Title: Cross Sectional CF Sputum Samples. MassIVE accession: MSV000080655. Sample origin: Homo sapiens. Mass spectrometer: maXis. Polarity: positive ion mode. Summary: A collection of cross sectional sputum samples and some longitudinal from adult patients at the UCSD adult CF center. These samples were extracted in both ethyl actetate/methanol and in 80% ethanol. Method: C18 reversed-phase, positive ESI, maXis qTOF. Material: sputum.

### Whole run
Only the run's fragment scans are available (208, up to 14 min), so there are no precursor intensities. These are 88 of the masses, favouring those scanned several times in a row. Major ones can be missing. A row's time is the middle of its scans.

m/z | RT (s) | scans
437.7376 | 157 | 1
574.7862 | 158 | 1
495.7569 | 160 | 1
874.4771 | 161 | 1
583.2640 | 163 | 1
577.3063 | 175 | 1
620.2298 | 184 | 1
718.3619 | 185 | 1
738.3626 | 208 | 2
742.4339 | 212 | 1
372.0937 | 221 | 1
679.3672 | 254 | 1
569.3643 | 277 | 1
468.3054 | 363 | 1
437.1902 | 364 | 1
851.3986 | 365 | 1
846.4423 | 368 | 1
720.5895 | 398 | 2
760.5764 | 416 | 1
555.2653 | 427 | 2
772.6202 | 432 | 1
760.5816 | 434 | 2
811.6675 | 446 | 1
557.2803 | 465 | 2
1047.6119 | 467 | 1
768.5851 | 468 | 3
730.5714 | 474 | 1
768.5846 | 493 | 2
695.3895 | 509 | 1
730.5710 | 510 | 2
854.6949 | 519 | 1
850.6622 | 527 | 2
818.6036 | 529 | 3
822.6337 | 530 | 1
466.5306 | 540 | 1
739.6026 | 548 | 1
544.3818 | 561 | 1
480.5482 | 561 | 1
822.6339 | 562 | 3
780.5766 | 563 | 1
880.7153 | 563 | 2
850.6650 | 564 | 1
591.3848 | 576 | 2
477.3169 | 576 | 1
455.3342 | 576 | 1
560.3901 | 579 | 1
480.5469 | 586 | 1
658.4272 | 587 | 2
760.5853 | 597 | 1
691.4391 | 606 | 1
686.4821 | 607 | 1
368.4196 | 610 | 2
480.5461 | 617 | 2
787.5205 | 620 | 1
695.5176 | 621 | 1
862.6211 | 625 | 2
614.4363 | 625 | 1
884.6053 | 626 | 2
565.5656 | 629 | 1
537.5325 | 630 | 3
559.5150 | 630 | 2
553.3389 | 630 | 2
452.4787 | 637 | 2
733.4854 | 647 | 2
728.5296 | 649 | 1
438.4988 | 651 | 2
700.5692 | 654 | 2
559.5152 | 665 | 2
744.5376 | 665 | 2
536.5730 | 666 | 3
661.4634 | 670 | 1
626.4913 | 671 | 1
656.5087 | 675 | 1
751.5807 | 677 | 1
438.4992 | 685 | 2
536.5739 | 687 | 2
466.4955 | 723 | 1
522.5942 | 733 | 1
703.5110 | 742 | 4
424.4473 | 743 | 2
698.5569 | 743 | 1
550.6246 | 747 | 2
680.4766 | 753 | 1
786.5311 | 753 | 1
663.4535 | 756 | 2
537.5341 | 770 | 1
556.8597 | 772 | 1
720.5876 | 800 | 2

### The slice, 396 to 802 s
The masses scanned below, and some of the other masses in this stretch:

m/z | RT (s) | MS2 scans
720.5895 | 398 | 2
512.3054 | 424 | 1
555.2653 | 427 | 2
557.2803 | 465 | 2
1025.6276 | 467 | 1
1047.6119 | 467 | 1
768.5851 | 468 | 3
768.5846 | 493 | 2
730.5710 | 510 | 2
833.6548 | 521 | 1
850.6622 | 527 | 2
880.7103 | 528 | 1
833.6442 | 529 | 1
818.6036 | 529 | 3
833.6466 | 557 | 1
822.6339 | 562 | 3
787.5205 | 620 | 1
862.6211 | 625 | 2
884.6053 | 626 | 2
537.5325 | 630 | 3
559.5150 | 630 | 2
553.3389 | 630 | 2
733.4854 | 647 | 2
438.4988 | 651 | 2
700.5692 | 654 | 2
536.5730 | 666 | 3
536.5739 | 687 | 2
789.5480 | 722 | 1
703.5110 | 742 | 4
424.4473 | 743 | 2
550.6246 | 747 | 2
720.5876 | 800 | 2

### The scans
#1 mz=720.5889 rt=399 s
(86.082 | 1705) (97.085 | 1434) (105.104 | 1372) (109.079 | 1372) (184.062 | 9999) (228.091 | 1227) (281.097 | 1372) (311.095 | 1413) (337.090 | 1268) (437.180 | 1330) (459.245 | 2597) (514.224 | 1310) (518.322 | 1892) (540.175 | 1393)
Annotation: Best ion formula, uncertain: C40H83NO7P+.

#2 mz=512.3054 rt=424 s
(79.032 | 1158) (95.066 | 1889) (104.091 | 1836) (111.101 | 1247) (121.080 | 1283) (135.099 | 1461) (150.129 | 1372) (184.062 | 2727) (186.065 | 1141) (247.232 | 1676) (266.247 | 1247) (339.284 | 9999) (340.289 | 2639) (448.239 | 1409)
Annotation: No annotation.

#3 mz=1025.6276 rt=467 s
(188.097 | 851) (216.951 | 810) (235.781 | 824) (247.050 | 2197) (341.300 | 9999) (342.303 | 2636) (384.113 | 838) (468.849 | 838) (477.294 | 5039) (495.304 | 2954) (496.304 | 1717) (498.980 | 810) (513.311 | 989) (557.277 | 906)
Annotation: Best ion formula, uncertain: C48H99O18P2+. This ion alone may not settle the call.

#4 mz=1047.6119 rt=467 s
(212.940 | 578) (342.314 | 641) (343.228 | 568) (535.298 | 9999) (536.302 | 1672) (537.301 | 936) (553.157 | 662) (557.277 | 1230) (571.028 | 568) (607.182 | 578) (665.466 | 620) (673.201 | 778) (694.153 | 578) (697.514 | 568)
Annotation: Best ion formula, uncertain: C48H98NaO18P2+. This ion alone may not settle the call. Much of the strong signal is not assigned to this ion.

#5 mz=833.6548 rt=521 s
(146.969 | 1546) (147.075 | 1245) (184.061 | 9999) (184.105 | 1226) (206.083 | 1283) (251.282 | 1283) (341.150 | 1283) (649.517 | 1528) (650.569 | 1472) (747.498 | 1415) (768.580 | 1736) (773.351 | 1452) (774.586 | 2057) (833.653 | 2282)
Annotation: Losses from the precursor: C3H9N to 774.586.

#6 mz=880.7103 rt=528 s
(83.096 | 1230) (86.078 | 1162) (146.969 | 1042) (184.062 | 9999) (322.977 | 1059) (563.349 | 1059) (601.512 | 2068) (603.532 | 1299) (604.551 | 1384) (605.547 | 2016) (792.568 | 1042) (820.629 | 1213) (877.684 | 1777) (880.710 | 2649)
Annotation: Best ion formula, uncertain: C52H97NO7P+. The selected precursor is its M+2 isotope peak.

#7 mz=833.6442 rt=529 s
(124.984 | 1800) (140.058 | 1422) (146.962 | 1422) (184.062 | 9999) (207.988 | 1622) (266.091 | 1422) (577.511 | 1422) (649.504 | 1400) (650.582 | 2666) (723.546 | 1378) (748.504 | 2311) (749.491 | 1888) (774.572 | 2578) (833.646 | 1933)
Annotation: Best ion formula, uncertain: C50H90O7P+. This ion alone may not settle the call. Much of the strong signal is not assigned to this ion.

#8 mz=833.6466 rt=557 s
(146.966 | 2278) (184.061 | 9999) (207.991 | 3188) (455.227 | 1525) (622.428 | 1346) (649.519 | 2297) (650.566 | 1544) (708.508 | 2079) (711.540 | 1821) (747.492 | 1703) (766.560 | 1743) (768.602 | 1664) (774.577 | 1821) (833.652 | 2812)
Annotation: Best ion formula, uncertain: C50H90O7P+. This ion alone may not settle the call. Much of the strong signal is not assigned to this ion.

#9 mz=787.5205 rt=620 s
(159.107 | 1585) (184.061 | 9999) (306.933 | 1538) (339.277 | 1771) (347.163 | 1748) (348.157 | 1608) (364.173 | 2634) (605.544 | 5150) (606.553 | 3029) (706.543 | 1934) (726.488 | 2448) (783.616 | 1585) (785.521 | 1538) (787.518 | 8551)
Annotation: Best ion formula, uncertain: C44H77NaO8P+. This ion alone may not settle the call.

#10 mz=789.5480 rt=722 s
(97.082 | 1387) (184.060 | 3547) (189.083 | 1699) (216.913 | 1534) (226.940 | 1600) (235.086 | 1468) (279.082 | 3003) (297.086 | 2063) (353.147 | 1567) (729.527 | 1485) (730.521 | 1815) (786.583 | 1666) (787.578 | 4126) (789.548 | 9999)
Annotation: Losses from the precursor: C2H4O2 to 729.527.

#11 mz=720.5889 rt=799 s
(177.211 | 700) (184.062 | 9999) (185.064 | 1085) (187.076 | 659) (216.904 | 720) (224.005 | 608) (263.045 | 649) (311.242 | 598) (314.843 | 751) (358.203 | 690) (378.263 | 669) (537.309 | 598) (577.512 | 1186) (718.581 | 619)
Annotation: Best ion formula, uncertain: C40H83NO7P+. This scan alone may not settle the call.

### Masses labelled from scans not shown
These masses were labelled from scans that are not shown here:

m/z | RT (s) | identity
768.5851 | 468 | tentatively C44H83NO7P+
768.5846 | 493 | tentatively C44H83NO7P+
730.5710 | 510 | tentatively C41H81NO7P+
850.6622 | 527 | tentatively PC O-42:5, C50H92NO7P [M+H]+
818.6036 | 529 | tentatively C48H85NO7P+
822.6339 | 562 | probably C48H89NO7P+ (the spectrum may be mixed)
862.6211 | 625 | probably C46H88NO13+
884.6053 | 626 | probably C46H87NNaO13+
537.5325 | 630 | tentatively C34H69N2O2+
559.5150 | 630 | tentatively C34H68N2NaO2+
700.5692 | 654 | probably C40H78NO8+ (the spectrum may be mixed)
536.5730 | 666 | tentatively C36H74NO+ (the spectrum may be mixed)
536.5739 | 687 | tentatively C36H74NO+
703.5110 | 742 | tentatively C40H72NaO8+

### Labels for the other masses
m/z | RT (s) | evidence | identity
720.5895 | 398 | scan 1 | tentatively C40H83NO7P+
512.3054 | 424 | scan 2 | no label
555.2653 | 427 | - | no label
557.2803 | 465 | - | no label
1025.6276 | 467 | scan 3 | tentatively C48H99O18P2+
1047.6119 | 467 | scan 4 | tentatively C48H98NaO18P2+ (the spectrum may be mixed)
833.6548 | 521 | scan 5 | no label
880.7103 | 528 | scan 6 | perhaps an isotope peak of C52H97NO7P+
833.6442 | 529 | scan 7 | tentatively C50H90O7P+ (the spectrum may be mixed)
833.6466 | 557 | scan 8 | tentatively C50H90O7P+ (the spectrum may be mixed)
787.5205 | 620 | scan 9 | tentatively C44H77NaO8P+
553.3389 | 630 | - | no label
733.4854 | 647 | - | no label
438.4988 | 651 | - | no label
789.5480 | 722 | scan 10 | no label
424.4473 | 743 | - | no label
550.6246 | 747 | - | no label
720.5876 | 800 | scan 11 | tentatively C40H83NO7P+